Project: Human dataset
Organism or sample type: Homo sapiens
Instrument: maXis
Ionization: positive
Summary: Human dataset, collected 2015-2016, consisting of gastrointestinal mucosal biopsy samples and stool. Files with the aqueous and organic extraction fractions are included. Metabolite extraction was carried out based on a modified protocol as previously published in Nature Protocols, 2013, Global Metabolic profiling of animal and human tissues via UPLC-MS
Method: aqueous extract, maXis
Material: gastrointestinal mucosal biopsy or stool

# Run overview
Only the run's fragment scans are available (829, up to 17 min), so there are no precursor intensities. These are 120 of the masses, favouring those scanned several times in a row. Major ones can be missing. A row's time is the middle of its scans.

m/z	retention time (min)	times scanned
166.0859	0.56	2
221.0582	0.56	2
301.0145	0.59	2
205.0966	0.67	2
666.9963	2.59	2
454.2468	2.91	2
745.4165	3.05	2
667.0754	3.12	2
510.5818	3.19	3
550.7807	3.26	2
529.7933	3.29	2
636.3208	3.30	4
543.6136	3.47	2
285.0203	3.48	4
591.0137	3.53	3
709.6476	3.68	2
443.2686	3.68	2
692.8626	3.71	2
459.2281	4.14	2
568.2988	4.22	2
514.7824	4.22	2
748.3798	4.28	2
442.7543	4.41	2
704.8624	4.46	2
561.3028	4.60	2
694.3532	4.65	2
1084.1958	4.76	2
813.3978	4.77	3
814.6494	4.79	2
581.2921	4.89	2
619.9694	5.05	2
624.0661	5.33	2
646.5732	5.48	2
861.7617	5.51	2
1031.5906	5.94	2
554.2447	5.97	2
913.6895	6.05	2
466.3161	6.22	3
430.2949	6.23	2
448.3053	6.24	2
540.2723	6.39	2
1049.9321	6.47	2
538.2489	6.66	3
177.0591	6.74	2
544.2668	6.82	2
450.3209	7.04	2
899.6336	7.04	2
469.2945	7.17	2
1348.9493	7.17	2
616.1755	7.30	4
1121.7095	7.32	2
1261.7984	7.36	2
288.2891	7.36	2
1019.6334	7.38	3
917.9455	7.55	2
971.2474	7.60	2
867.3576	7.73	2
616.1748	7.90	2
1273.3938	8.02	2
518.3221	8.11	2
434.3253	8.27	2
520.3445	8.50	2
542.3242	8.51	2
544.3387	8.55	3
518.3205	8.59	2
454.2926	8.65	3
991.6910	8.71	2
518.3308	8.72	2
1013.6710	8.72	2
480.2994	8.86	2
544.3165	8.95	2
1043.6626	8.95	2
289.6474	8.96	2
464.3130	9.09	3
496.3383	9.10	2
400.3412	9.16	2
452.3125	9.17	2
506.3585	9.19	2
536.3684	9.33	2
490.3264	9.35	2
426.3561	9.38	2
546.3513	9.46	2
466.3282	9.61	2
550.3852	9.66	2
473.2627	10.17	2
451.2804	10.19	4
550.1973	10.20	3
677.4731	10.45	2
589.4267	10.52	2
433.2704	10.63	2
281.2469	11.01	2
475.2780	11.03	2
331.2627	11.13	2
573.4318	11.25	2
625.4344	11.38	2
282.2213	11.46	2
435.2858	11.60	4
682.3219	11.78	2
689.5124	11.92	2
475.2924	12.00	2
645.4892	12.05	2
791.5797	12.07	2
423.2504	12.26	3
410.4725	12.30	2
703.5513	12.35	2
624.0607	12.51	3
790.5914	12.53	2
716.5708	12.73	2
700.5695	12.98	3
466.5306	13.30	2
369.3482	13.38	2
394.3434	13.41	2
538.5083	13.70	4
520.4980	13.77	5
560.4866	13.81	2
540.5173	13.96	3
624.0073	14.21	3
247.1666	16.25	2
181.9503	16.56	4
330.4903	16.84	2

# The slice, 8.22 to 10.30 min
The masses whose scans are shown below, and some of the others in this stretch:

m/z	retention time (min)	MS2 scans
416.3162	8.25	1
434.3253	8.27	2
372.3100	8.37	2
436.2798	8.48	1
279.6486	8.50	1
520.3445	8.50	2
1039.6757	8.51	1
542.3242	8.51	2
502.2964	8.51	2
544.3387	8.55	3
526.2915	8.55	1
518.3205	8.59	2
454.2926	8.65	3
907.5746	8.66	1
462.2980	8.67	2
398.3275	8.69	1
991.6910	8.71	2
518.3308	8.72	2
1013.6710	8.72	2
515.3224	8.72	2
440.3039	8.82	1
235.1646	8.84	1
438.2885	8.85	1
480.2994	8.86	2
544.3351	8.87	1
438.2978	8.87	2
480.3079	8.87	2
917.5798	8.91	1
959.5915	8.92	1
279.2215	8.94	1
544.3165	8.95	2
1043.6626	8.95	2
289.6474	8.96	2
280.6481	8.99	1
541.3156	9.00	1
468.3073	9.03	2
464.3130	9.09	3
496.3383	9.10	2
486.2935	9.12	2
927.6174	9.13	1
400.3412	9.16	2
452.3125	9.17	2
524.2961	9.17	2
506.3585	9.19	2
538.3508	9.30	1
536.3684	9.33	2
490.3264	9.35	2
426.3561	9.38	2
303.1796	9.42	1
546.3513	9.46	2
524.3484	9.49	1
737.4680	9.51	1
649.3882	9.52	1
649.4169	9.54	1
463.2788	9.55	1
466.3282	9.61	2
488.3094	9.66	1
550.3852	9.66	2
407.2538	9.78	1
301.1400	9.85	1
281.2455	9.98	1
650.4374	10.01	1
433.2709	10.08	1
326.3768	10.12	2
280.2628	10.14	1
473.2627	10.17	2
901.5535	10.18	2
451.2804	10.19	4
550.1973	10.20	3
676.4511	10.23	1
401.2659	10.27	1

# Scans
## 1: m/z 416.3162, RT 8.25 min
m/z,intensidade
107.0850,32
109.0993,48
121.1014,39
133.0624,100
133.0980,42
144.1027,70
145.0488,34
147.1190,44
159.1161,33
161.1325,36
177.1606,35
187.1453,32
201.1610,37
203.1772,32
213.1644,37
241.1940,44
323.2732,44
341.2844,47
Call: Tentative composition C26H42NO3+. This ion alone may not settle the call.

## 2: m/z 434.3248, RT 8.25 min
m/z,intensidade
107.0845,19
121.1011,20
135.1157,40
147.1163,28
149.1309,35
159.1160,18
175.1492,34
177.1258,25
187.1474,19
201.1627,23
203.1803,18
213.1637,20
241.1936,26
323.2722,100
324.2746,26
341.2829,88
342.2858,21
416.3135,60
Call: C26H43NO4, [M+H]+: Glycolithocholic acid or an isomer (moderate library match). CC(CCC(=O)NCC(=O)O)C1CCC2C3CCC4CC(O)CCC4(C)C3CCC12C.
Annotated peaks: 416.3135: C26H42NO3+ (H2O lost) | 341.2829: C24H37O+ (C2H7NO3 lost) | 323.2722: C24H35+ | 241.1936: C18H25+ (C8H19NO4 lost) | 213.1637: C16H21+ | 201.1627: C15H21+ | 187.1474: C14H19+ | 159.1160: C12H15+ | 147.1163: C11H15+ | 135.1157: C10H15+ | 121.1011: C9H13+ | 107.0845: C8H11+

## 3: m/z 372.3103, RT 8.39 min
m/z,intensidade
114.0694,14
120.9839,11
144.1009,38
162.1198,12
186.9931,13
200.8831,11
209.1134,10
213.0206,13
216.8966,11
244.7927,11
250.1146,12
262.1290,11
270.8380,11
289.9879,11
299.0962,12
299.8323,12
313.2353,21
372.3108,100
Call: Tentative composition C21H42NO4+. Some main peaks are unassigned, so the spectrum may be mixed.

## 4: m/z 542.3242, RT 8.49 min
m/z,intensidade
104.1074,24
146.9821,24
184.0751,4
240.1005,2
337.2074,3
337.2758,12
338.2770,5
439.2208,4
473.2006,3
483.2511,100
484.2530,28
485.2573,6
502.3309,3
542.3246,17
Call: Composition C26H50NNaO7P+; not identified further.

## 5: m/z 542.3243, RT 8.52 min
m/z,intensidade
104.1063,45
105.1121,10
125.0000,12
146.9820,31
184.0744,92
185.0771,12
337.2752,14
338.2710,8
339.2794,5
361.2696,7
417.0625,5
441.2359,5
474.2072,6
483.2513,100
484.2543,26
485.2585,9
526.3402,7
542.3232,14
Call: Composition C26H50NNaO7P+; not identified further.
Annotated peaks: 542.3232: C26H50NNaO7P+ (precursor) | 361.2696: C21H38NaO3+ (C5H12NO4P lost) | 337.2752: C24H35N+• | 146.9820: C2H5NaO4P+ | 104.1063: C5H14NO+

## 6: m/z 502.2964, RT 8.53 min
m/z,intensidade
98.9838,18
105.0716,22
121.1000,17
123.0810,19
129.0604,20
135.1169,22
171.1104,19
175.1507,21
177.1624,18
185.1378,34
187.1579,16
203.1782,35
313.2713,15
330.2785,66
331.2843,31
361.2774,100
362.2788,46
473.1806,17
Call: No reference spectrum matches. No confident formula. Mass differences fit C2H8NO4P to 361.2774. Low-mass fragments fit 135.1169 C10H15+, 121.1000 C9H13+.

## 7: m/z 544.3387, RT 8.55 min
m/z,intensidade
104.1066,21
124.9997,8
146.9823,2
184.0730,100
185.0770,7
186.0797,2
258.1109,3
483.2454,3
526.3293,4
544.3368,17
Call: Likely the lipid LPC 20:4 (C28H50NO7P, [M+H]+).
Annotated peaks: 544.3368: C28H51NO7P+ (precursor) | 526.3293: C28H49NO6P+ (H2O lost) | 184.0730: C5H15NO4P+ | 124.9997: C2H6O4P+ | 104.1066: C5H14NO+

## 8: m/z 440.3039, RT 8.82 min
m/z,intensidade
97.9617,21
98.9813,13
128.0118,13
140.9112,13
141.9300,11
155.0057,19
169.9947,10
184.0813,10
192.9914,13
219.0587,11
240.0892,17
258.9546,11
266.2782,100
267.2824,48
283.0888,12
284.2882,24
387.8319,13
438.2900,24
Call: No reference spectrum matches. No confident formula.

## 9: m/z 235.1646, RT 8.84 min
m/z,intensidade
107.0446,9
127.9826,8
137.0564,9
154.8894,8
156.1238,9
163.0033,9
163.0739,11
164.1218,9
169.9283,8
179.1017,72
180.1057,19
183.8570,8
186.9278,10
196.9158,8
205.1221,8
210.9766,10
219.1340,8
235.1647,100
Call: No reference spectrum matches. No confident formula. Mass differences fit C4H8 to 179.1017.

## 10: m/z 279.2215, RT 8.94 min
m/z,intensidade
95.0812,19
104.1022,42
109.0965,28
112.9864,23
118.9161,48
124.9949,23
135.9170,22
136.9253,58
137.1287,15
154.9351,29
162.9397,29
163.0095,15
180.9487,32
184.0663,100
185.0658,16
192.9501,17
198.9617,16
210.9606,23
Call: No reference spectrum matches. No confident formula.

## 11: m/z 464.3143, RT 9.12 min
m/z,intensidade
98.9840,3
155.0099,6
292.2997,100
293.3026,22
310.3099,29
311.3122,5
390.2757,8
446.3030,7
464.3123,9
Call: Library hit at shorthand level: LPE O-18:2 | C23H46NO6P | [M+H]+.
Annotated peaks: 464.3123: C23H47NO6P+ (precursor) | 446.3030: C23H45NO5P+ (H2O lost) | 390.2757: C20H41NO4P+ (C3H6O2 lost) | 310.3099: C20H40NO+ (C3H7O5P lost) | 292.2997: C20H38N+ (C3H9O6P lost) | 155.0099: C3H8O5P+

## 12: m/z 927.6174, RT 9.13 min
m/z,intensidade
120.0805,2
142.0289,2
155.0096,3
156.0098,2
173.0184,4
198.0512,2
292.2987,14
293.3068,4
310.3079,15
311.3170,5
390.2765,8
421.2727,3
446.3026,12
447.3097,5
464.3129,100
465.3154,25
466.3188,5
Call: Appears at about the same time as scan 11, and the two masses fit one molecule, C23H46NO6P, as [M+H]+ there and [2M+H]+ here. That would make the ion C46H93N2O12P2+.
Annotated peaks: 310.3079: C20H40NO+ | 292.2987: C20H38N+ | 173.0184: C5H5N2O5+

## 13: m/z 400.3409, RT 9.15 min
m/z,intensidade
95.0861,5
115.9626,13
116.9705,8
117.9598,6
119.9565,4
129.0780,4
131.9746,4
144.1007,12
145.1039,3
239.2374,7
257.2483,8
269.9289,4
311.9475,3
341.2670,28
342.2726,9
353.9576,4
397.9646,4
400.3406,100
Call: Composition C23H46NO4+; not identified further.

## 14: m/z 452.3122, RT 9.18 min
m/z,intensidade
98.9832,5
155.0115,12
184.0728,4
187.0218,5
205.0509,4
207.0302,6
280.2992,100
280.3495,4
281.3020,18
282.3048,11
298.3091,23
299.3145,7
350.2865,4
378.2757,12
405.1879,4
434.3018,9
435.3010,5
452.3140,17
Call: Tentative composition C22H47NO6P+.
Annotated peaks: 452.3140: C22H47NO6P+ (precursor) | 434.3018: C22H45NO5P+ (H2O lost) | 378.2757: C19H41NO4P+ (C3H6O2 lost) | 298.3091: C19H40NO+ (C3H7O5P lost) | 280.2992: C19H38N+ (C3H9O6P lost) | 98.9832: H4O4P+

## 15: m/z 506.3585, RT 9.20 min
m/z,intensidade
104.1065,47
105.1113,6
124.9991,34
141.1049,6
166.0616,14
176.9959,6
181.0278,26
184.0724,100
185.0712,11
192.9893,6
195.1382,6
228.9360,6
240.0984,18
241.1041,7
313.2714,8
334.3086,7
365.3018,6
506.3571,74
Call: Likely the lipid LPC O-18:2 (C26H52NO6P, [M+H]+).
Annotated peaks: 506.3571: C26H53NO6P+ (precursor) | 365.3018: C23H41O3+ | 334.3086: C22H40NO+ | 313.2714: C19H37O3+ (C7H16NO3P lost) | 240.0984: C8H19NO5P+ | 195.1382: C12H19O2+ | 192.9893: C5H6O6P+ | 184.0724: C5H15NO4P+ | 166.0616: C5H13NO3P+ | 124.9991: C2H6O4P+ | 104.1065: C5H14NO+

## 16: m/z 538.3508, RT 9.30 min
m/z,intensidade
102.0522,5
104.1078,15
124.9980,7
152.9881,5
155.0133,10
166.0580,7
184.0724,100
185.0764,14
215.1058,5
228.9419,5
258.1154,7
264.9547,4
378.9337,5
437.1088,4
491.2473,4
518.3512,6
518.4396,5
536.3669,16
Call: Likely formula C26H52NO8P ([M+H]+, ion C26H53NO8P+). Class: Glycerophospholipids.
Annotated peaks: 215.1058: C14H15O2+ | 184.0724: C5H15NO4P+

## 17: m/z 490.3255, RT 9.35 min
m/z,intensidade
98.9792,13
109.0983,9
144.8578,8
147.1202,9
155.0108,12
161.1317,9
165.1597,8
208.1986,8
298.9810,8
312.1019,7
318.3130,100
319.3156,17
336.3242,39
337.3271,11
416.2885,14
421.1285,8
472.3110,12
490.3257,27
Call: Tentatively the lipid LPE O-20:3 (C25H48NO6P, [M+H]+).
Annotated peaks: 490.3257: C25H49NO6P+ (precursor) | 416.2885: C22H43NO4P+ (C3H6O2 lost) | 336.3242: C22H42NO+ (C3H7O5P lost) | 318.3130: C22H40N+ (C3H9O6P lost) | 161.1317: C12H17+

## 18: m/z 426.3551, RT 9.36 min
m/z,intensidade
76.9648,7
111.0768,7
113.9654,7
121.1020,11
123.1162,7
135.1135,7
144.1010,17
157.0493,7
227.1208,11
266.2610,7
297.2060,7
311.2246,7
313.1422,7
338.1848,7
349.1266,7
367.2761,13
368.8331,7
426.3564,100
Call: Tentative composition C25H48NO4+. This scan alone may not settle the call.

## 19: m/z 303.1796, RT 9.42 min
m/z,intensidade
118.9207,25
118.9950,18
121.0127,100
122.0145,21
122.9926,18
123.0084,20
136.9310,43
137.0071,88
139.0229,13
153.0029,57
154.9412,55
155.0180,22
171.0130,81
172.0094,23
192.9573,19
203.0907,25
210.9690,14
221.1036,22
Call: Tentative composition C15H27O6+. Some main peaks are unassigned, so the spectrum may be mixed.

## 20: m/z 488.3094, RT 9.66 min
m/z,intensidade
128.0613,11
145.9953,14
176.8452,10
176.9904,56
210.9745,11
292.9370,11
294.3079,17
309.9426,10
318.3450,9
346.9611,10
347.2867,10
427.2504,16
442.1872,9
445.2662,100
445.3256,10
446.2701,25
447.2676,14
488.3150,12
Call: Likely the lipid LPE O-18:1 (C23H48NO6P, [M+Na]+).

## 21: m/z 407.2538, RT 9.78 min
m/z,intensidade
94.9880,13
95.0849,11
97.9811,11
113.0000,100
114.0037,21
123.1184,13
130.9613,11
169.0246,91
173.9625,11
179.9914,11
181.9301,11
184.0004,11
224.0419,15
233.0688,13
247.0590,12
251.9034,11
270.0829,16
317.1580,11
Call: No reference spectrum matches. No confident formula. Low-mass fragments fit 95.0849 C7H11+.

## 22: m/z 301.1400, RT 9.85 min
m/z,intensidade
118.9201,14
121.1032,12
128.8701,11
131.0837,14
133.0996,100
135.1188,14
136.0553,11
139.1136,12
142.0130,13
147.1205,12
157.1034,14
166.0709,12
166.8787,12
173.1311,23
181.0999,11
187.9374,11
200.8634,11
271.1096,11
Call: Tentative composition C16H22NaO4+. Some main peaks are unassigned, so the spectrum may be mixed.

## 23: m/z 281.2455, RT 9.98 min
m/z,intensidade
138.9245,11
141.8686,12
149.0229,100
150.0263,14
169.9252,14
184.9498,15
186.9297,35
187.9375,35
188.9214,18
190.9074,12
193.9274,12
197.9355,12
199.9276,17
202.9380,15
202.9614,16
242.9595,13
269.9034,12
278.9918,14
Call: Tentative composition C18H33O2+. This scan alone may not settle the call. Some main peaks are unassigned, so the spectrum may be mixed.

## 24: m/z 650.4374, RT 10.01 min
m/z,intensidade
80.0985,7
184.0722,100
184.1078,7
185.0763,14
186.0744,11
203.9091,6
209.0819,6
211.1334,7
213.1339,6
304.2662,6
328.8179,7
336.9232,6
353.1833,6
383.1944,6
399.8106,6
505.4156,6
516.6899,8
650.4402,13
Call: Likely the lipid PC 25:1;O (C33H64NO9P, [M+H]+).
Annotated peaks: 650.4402: C33H65NO9P+ (precursor) | 184.0722: C5H15NO4P+

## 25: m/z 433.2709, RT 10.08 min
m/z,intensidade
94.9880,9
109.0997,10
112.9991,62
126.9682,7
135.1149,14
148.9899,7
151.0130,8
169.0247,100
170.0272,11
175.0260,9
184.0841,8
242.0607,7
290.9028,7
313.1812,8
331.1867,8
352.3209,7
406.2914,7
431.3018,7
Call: Tentative composition C22H42O6P+.
Structure candidates for C22H41O6P [M+H]+, most likely first: CCCCCCCCC=CCCCCCCCC(=O)OCC1COP(=O)(OC)O1 (0.16) | CCCCCCCCC=CCCCCCCCC(=O)OC1COP(=O)(O)CC1O (0.07) | CCCCCCCCC=CCCCCCCCC(=O)OC1CP(=O)(O)OCC1O (0.04) | something else (0.73)
Annotated peaks: 169.0247: C4H10O5P+ | 112.9991: CH6O4P+ | 94.9880: CH4O3P+

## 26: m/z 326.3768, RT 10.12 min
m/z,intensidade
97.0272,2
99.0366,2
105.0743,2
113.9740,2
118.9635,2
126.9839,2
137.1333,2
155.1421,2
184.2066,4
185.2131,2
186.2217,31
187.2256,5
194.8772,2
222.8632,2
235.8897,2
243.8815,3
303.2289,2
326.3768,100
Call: [M]+ of C22H48N; a weak lead is Didecyl-dimethylammonium, CCCCCCCCCC[N+](C)(C)CCCCCCCCCC or something close to it.
Annotated peaks: 326.3768: C22H48N+ (precursor) | 186.2217: C12H28N+ (C10H20 lost)

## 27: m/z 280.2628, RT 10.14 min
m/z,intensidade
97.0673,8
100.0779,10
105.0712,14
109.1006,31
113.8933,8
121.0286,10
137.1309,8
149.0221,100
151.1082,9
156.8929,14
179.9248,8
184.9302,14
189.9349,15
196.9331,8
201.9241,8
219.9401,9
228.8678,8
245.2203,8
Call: Tentative composition C18H34NO+. Some main peaks are unassigned, so the spectrum may be mixed.

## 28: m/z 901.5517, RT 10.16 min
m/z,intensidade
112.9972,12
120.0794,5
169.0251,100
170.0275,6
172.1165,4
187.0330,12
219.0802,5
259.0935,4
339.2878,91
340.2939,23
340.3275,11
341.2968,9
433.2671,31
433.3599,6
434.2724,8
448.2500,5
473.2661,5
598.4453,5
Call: Tentative composition C44H87O14P2+. This ion alone may not settle the call.
Annotated peaks: 339.2878: C21H39O3+ | 259.0935: C8H20O7P+ | 219.0802: C16H11O+ | 169.0251: C4H10O5P+

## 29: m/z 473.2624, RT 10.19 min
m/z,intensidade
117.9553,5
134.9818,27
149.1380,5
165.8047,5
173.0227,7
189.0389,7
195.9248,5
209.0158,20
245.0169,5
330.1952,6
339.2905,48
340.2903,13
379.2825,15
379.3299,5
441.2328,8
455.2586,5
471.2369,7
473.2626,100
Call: Composition C22H43NaO7P+; not identified further.

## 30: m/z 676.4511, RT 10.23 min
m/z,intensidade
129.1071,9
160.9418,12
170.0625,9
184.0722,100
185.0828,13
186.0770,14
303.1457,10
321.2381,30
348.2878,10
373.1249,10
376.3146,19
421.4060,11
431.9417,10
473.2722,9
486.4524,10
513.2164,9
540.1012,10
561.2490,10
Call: Tentatively the lipid PS 29:0 (C35H68NO10P, [M+H-H2O]+).
Annotated peaks: 486.4524: C29H60NO4+ (C6H7O5P lost) | 348.2878: C22H38NO2+ | 185.0828: C12H11NO+• | 184.0722: C5H15NO4P+

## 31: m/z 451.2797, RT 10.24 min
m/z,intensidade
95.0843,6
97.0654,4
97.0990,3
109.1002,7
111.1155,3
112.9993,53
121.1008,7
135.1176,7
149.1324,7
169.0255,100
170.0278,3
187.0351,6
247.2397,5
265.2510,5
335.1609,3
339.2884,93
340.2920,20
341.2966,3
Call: [M+H]+ of C22H43O7P; a weak lead is CCCCCCCCC=CCCCCCCCC(=O)OCC(O)COP(=O)(O)OC or something close to it. Class: Glycerophospholipids.
Annotated peaks: 339.2884: C21H39O3+ (CH5O4P lost) | 265.2510: C18H33O+ (C4H11O6P lost) | 247.2397: C18H31+ | 187.0351: C4H12O6P+ | 169.0255: C4H10O5P+ | 149.1324: C11H17+ | 121.1008: C9H13+ | 112.9993: CH6O4P+ | 109.1002: C8H13+ | 95.0843: C7H11+

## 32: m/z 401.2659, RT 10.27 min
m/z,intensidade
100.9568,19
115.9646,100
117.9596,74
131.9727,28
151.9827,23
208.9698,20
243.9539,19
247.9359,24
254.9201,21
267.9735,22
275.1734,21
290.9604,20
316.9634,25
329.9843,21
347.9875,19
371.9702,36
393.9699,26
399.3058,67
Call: Tentative composition C23H38NaO4+. This ion alone may not settle the call. Some main peaks are unassigned, so the spectrum may be mixed.

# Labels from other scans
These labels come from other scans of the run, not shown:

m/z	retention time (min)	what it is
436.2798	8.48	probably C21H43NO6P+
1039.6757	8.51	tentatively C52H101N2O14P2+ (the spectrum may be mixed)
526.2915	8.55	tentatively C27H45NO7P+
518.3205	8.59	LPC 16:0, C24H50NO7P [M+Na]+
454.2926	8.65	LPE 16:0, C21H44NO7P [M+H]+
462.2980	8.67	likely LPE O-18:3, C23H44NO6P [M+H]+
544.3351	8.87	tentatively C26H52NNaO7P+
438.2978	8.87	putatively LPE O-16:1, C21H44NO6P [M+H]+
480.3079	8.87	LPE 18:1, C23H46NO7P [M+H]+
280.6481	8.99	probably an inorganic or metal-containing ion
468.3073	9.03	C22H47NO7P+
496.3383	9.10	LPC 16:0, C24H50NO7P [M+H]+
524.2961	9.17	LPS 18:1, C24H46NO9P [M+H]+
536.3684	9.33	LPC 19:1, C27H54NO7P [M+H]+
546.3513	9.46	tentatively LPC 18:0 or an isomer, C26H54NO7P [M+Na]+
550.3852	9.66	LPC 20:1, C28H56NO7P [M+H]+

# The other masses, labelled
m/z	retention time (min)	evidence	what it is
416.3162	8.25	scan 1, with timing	probably [M+H-H2O]+ of the molecule that gives 434.3253 (tentatively Glycolithocholic acid or an isomer)
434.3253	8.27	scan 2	tentatively Glycolithocholic acid or an isomer, C26H43NO4 [M+H]+
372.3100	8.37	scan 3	tentatively C21H42NO4+ (the spectrum may be mixed)
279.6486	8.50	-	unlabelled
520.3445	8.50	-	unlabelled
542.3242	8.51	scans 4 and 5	probably C26H50NNaO7P+
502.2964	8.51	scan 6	unlabelled
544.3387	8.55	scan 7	likely LPC 20:4, C28H50NO7P [M+H]+
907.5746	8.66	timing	probably [2M+H]+ of the molecule that gives 454.2926 (LPE 16:0)
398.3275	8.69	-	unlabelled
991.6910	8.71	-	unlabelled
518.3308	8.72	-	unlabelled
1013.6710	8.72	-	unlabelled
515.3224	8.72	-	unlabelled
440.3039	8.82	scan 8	unlabelled
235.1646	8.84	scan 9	unlabelled
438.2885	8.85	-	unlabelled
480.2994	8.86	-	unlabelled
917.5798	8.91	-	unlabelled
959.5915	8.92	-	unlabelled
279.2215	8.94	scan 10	unlabelled
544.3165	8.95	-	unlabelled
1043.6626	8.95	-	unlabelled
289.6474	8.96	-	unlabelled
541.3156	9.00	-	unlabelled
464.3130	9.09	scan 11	putatively LPE O-18:2, C23H46NO6P [M+H]+
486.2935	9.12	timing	probably [M+Na]+ of the molecule that gives 464.3130 (putatively LPE O-18:2)
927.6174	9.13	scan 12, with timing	probably [2M+H]+ of the molecule that gives 464.3130 (putatively LPE O-18:2)
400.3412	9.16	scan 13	probably C23H46NO4+
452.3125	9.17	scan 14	tentatively C22H47NO6P+
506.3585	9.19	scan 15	likely LPC O-18:2, C26H52NO6P [M+H]+
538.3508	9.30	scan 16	probably C26H52NO8P [M+H]+
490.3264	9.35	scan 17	tentatively LPE O-20:3, C25H48NO6P [M+H]+
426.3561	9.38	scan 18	tentatively C25H48NO4+
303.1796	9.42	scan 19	tentatively C15H27O6+ (the spectrum may be mixed)
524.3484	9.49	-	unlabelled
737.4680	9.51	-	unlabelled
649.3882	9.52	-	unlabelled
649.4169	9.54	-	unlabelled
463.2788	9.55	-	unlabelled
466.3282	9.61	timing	probably [M+H]+ of the molecule that gives 488.3094 (likely LPE O-18:1)
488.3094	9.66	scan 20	likely LPE O-18:1, C23H48NO6P [M+Na]+
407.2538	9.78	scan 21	unlabelled
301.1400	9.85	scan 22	tentatively C16H22NaO4+ (the spectrum may be mixed)
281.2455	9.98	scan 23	tentatively C18H33O2+ (the spectrum may be mixed)
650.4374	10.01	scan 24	likely PC 25:1;O, C33H64NO9P [M+H]+
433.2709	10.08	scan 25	tentatively C22H42O6P+
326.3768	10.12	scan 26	tentatively Didecyl-dimethylammonium or an isomer, C22H48N [M]+, usually a lab contaminant
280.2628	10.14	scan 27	tentatively C18H34NO+ (the spectrum may be mixed)
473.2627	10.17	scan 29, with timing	probably [M+Na]+ of the molecule that gives 451.2804 (tentatively CCCCCCCCC=CCCCCCCCC(=O)OCC(O)COP(=O)(O)OC or an isomer)
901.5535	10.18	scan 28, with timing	probably [2M+H]+ of the molecule that gives 451.2804 (tentatively CCCCCCCCC=CCCCCCCCC(=O)OCC(O)COP(=O)(O)OC or an isomer)
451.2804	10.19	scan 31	tentatively CCCCCCCCC=CCCCCCCCC(=O)OCC(O)COP(=O)(O)OC or an isomer, C22H43O7P [M+H]+
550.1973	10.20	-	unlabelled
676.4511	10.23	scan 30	tentatively PS 29:0, C35H68NO10P [M+H-H2O]+
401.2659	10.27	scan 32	tentatively C23H38NaO4+ (the spectrum may be mixed)

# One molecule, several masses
- At 8.27 min, 2 masses probably come from one molecule, tentatively Glycolithocholic acid or an isomer (C26H43NO4): 434.3253 [M+H]+ and 416.3162 [M+H-H2O]+.
- At 8.65 min, 2 masses probably come from one molecule, LPE 16:0 (C21H44NO7P): 454.2926 [M+H]+ and 907.5746 [2M+H]+.
- At 9.09 min, 3 masses probably come from one molecule, putatively LPE O-18:2 (C23H46NO6P): 464.3130 [M+H]+, 486.2935 [M+Na]+ and 927.6174 [2M+H]+.
- At 9.66 min, 2 masses probably come from one molecule, likely LPE O-18:1 (C23H48NO6P): 488.3094 [M+Na]+ and 466.3282 [M+H]+.
- At 10.19 min, 3 masses probably come from one molecule, tentatively CCCCCCCCC=CCCCCCCCC(=O)OCC(O)COP(=O)(O)OC or an isomer (C22H43O7P): 451.2804 [M+H]+, 473.2627 [M+Na]+ and 901.5535 [2M+H]+.